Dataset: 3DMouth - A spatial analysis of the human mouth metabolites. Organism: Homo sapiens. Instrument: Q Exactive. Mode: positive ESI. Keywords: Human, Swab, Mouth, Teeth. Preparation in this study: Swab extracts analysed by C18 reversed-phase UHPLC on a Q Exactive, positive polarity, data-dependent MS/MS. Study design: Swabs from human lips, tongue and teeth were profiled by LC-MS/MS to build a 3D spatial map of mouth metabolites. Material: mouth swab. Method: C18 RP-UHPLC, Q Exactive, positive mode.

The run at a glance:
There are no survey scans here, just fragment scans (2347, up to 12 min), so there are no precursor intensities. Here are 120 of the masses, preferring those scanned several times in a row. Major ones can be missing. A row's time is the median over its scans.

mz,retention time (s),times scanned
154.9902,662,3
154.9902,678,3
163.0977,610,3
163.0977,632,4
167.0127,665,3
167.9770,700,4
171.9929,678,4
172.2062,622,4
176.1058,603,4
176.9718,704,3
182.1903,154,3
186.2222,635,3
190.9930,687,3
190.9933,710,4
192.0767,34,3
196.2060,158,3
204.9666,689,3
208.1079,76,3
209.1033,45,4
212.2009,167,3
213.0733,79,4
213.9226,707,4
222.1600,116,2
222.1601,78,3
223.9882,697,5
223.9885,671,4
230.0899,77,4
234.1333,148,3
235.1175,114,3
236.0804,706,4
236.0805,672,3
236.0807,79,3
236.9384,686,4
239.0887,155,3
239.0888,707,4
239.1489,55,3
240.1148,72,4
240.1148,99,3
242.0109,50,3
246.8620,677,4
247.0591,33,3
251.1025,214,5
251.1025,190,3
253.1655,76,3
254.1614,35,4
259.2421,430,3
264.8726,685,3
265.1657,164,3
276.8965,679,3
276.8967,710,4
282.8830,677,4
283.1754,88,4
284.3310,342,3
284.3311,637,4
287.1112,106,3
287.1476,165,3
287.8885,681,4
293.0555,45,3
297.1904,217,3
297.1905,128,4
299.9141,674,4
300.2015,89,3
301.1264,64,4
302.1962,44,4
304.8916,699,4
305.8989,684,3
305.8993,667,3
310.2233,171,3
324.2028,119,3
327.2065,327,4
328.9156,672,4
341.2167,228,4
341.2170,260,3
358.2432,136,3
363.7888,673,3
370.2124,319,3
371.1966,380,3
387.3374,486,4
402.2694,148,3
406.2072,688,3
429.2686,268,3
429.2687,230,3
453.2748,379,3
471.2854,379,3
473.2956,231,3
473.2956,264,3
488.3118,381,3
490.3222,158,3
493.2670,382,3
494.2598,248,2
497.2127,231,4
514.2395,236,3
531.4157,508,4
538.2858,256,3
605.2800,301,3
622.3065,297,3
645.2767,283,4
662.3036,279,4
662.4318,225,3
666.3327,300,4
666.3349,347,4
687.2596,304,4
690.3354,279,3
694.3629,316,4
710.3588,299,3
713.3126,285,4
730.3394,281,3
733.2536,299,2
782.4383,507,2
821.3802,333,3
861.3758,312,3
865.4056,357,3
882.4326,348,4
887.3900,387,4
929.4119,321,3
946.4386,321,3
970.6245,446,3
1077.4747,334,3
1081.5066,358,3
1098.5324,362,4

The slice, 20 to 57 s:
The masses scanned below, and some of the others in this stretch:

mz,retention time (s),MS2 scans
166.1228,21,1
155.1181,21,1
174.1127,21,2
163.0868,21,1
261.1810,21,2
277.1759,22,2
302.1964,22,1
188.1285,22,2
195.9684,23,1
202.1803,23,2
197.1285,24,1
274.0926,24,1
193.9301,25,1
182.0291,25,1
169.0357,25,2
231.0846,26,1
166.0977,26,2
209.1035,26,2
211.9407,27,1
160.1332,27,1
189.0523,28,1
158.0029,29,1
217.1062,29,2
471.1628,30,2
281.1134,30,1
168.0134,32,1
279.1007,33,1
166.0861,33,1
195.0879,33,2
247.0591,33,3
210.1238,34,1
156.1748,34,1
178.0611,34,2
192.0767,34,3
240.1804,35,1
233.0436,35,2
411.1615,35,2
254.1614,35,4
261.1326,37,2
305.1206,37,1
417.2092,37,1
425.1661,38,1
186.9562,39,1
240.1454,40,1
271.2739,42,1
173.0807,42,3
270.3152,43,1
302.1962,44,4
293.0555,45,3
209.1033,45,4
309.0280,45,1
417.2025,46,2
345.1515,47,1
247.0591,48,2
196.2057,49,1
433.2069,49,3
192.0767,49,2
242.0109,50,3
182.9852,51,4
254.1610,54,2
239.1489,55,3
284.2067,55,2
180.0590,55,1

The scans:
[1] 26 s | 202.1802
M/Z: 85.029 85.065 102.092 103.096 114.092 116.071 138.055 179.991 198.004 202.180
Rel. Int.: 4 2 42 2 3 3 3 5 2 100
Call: Likely formula C11H23NO2 ([M+H]+, ion C11H24NO2+). Confidence 0.88.
Chance of each structure for C11H23NO2 [M+H]+: 4-Hydroxy-1-(2-hydroxyethyl)-2,2,6,6-tetramethylpiperidine, CC1(C)CC(O)CC(C)(C)N1CCO 0.21; something else 0.79
Fragment ions: 85.029 C4H5O2+; 85.065 C5H9O+ (C6H15NO lost); 102.092 C5H12NO+ (C6H12O lost); 114.092 C6H12NO+ (C5H12O lost); 116.071 C5H10NO2+ (C6H14 lost); 202.180 precursor

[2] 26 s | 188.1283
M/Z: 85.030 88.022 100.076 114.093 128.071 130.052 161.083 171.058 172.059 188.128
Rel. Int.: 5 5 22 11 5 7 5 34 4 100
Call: Ion formula probably C9H18NO3+.

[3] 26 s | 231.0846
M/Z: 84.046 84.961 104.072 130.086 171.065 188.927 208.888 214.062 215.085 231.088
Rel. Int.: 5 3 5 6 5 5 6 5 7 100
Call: No confident match or formula.

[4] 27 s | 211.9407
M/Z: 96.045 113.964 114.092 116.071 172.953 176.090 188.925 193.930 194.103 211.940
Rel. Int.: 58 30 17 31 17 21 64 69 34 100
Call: Likely iron adduct ion: FeC3H7NO4Cl+. This scan alone may not settle the call. Confidence 0.85.

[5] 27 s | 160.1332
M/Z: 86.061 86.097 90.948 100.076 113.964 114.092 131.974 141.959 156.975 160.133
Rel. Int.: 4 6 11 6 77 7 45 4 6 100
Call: Ion formula probably C8H18NO2+. Much of the strong signal is not assigned to this ion.

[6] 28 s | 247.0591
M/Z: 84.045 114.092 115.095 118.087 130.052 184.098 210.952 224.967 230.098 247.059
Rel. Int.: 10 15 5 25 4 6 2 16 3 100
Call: Ion formula probably C9H12KN4O2+. This ion alone may not settle the call.

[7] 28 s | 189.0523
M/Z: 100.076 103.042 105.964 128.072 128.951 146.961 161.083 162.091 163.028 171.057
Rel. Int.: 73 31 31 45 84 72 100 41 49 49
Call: Unknown.

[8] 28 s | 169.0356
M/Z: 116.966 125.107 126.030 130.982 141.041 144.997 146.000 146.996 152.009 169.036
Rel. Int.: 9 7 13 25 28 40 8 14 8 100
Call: The ion is C5H5N4O3+.

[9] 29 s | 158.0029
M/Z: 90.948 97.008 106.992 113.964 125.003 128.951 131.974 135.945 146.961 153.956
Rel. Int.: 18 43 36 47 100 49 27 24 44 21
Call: Reads as inorganic or metal-containing ion. This scan alone may not settle the call. Confidence 0.78.

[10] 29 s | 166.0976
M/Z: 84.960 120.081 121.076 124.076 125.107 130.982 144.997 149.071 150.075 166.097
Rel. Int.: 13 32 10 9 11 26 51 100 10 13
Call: Likely formula C8H11N3O ([M+H]+, ion C8H12N3O+).

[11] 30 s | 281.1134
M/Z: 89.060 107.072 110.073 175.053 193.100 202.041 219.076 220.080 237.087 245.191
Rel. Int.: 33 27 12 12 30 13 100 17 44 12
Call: Ion formula probably C13H17N2O5+. This scan alone may not settle the call. Confidence 0.73.
Chance of each structure for C13H18N2O6 [M+H-H2O]+: Cc1ccc(NC(=O)OCCO)cc1NC(=O)OCCO 0.16; something else 0.84
Fragment ions: 89.060 C4H9O2+ (C9H8N2O3 lost); 107.072 C4H11O3+ (C9H6N2O2 lost); 219.076 C11H11N2O3+ (C2H6O2 lost); 237.087 C11H13N2O4+ (C2H4O lost)

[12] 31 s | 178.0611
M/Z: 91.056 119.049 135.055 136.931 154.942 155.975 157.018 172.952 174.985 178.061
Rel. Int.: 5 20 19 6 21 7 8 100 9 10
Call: The ion is C8H8N3O2+. Much of the strong signal is not assigned to this ion.

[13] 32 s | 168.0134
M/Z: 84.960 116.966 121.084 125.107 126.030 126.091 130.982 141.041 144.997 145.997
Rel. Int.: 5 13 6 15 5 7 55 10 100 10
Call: Reads as inorganic or metal-containing ion. This scan alone may not settle the call. Confidence 0.77.

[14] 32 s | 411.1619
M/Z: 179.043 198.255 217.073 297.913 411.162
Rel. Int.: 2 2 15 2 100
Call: Ion formula probably C18H28NaO9+. This ion alone may not settle the call.

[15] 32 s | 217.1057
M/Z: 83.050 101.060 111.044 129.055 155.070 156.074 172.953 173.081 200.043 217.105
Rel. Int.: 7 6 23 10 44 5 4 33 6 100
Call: Tentative formulas, best first: C10H17O5+, score 0.45.

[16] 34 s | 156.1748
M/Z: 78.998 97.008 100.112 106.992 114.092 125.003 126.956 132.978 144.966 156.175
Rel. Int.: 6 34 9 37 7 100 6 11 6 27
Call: The ion is C10H22N+. Much of the strong signal is not assigned to this ion.

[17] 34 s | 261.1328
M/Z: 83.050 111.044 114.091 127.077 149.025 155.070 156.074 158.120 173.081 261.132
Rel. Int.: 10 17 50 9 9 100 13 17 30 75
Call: Likely magnesium adduct ion: MgC12H19N3O2+. Confidence 0.65.

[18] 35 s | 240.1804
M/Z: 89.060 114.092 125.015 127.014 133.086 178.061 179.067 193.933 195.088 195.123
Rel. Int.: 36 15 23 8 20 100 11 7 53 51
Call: Likely formula C10H22O5 ([M+NH4]+, ion C10H26NO5+). Much of the strong signal is not assigned to this ion.

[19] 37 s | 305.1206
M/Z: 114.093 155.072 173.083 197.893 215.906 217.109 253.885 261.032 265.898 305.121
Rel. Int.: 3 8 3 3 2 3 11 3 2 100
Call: Not annotated.

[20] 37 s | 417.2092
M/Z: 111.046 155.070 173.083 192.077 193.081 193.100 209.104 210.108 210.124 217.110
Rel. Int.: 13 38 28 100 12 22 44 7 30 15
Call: Ion formula probably C20H33O9+. This scan alone may not settle the call.

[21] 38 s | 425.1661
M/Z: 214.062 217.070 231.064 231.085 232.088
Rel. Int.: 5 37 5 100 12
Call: Tentative formulas, best first: C18H25N4O8+, score 0.09.

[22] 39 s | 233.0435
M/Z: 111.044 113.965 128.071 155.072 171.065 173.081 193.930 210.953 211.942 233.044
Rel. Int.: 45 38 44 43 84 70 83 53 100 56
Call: Unknown.

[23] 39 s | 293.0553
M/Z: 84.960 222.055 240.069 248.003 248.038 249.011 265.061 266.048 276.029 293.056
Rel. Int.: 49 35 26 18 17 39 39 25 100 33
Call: Likely iron adduct ion: FeC10H18N2O3Na+. Confidence 0.80.

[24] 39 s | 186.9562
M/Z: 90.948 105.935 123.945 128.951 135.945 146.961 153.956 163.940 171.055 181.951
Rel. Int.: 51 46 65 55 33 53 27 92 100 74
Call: Reads as inorganic or metal-containing ion. Confidence 0.80.

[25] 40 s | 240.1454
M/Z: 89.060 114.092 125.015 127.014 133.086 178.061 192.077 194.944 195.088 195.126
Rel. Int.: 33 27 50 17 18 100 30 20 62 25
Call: Ion formula probably C10H18N5O2+. This ion alone may not settle the call. Much of the strong signal is not assigned to this ion.

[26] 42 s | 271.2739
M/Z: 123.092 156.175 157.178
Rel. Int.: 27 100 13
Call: Likely formula C16H34N2O ([M+H]+, ion C16H35N2O+). Confidence 0.86. Class: Carboxylic acids and derivatives.
Fragment ions: 156.175 C10H22N+ (C6H13NO lost)

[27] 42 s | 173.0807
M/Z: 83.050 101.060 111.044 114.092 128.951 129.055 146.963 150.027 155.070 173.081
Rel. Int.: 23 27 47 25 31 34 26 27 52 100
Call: The ion is C8H13O4+. May be an in-source fragment.

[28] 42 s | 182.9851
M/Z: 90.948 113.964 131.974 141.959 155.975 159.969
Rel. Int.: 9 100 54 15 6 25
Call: Reads as inorganic or metal-containing ion. Confidence 0.80.

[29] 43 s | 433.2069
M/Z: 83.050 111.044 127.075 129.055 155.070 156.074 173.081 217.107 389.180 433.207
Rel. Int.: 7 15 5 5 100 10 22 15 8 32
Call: Tentatively 1,4,7,14,17,20-hexaoxacyclohexacosane-8,13,21,26-tetrone, O=C1CCCCC(=O)OCCOCCOC(=O)CCCCC(=O)OCCOCCO1 (C20H32O10, [M+H]+). Confidence 0.67. Class: Carboxylic acids and derivatives.
Chance of each structure for C20H32O10 [M+H]+: 1,4,7,14,17,20-hexaoxacyclohexacosane-8,13,21,26-tetrone, O=C1CCCCC(=O)OCCOCCOC(=O)CCCCC(=O)OCCOCCO1 0.67; something else 0.33
Fragment ions: 83.050 C5H7O+; 111.044 C6H7O2+; 127.075 C7H11O2+; 129.055 C6H9O3+; 173.081 C8H13O4+; 217.107 C10H17O5+; 389.180 C18H29O9+ (C2H4O lost); 433.207 precursor

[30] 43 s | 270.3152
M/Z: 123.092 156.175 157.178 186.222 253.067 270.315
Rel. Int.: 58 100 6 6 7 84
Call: Ion formula probably C18H40N+. Confidence 0.60.
Chance of each structure for C18H40N [M]+: dihexyl(dipropyl)azanium, CCCCCC[N+](CCC)(CCC)CCCCCC 0.27; something else 0.73
Fragment ions: 156.175 C10H22N+ (C8H18 lost); 186.222 C12H28N+ (C6H12 lost); 270.315 precursor

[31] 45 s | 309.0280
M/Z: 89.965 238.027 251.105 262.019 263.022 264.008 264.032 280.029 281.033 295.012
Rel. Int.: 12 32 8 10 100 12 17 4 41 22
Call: Losses from the precursor: CO to 281.033, CH3NO to 264.008, CH2O2 to 263.022. Tentative formulas, best first: C12H10N2O6P+, score 0.53; C11H9N4O5S+, score 0.28; C13H10ClN2O5+, score 0.18. The first would be C12H9N2O6P as [M+H]+. Under C12H10N2O6P+: peaks explained: 295.012 C11H8N2O6P+, 281.033 C11H10N2O5P+, 264.008 C11H7NO5P+, 263.022 C11H8N2O4P+, 238.027 C10H9NO4P+.

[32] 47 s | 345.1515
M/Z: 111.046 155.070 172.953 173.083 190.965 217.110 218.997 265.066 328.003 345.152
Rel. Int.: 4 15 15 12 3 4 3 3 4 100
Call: Ion formula probably C14H26NaO8+. This ion alone may not settle the call.

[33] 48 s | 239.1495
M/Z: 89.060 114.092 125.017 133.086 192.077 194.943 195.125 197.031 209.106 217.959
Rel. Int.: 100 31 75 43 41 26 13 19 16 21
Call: The ion is C10H23O6+. This scan alone may not settle the call. Much of the strong signal is not assigned to this ion.

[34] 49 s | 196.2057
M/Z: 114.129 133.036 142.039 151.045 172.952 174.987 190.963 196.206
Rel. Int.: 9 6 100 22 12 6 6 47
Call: Ion formula probably C13H26N+. This scan alone may not settle the call. Much of the strong signal is not assigned to this ion.

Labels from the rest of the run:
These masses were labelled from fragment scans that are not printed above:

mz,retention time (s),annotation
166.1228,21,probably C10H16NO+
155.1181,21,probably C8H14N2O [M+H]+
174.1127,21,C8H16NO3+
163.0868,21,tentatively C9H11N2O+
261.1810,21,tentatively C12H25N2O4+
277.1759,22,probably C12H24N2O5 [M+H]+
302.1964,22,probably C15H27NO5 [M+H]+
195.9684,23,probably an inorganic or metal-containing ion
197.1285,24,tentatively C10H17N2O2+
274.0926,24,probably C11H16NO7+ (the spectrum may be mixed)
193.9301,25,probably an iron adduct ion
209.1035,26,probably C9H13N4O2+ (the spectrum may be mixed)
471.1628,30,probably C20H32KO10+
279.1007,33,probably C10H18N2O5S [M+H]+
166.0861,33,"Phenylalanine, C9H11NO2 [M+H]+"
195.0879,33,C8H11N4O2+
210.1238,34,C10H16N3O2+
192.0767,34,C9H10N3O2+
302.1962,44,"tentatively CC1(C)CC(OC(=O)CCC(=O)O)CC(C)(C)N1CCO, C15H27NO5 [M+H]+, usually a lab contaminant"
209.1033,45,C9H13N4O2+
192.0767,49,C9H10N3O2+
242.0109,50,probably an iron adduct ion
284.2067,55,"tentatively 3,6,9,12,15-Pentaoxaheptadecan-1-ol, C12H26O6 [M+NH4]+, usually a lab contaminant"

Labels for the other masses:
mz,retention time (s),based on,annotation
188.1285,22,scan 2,tentatively C9H18NO3+
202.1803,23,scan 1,probably C11H23NO2 [M+H]+
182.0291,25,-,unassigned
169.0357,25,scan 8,probably C5H5N4O3+
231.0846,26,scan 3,unassigned
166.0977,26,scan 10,probably C8H11N3O [M+H]+
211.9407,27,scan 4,probably an iron adduct ion
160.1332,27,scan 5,tentatively C8H18NO2+ (the spectrum may be mixed)
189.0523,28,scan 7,unassigned
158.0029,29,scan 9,probably an inorganic or metal-containing ion
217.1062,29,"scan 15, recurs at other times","unassigned (perhaps background, or a peak's tail)"
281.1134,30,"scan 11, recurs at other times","tentatively C13H17N2O5+ (perhaps background, or a peak's tail)"
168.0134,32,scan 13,probably an inorganic or metal-containing ion
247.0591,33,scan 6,tentatively C9H12KN4O2+
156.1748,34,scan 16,probably C10H22N+ (the spectrum may be mixed)
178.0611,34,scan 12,probably C8H8N3O2+ (the spectrum may be mixed)
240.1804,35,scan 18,probably C10H22O5 [M+NH4]+ (the spectrum may be mixed)
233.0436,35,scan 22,unassigned
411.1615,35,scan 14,tentatively C18H28NaO9+
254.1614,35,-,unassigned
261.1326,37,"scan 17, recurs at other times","probably a magnesium adduct ion (perhaps background, or a peak's tail)"
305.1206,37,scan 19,unassigned
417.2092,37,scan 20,tentatively C20H33O9+
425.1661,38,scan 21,unassigned
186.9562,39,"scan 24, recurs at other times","probably an inorganic or metal-containing ion (perhaps background, or a peak's tail)"
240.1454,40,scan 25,tentatively C10H18N5O2+ (the spectrum may be mixed)
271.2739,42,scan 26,probably C16H34N2O [M+H]+
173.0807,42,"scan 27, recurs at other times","probably C8H13O4+ (perhaps background, or a peak's tail)"
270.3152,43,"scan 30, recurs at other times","tentatively C18H40N+ (perhaps background, or a peak's tail)"
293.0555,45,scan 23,probably an iron adduct ion
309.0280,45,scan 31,unassigned
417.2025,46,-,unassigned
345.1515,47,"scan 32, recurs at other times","tentatively C14H26NaO8+ (perhaps background, or a peak's tail)"
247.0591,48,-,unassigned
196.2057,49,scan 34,tentatively C13H26N+ (the spectrum may be mixed)
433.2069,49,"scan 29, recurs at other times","tentatively 1,4,7,14,17,20-hexaoxacyclohexacosane-8,13,21,26-tetrone, C20H32O10 [M+H]+, usually a lab contaminant (perhaps background, or a peak's tail)"
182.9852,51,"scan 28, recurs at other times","probably an inorganic or metal-containing ion (perhaps background, or a peak's tail)"
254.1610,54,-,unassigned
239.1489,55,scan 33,probably C10H23O6+ (the spectrum may be mixed)
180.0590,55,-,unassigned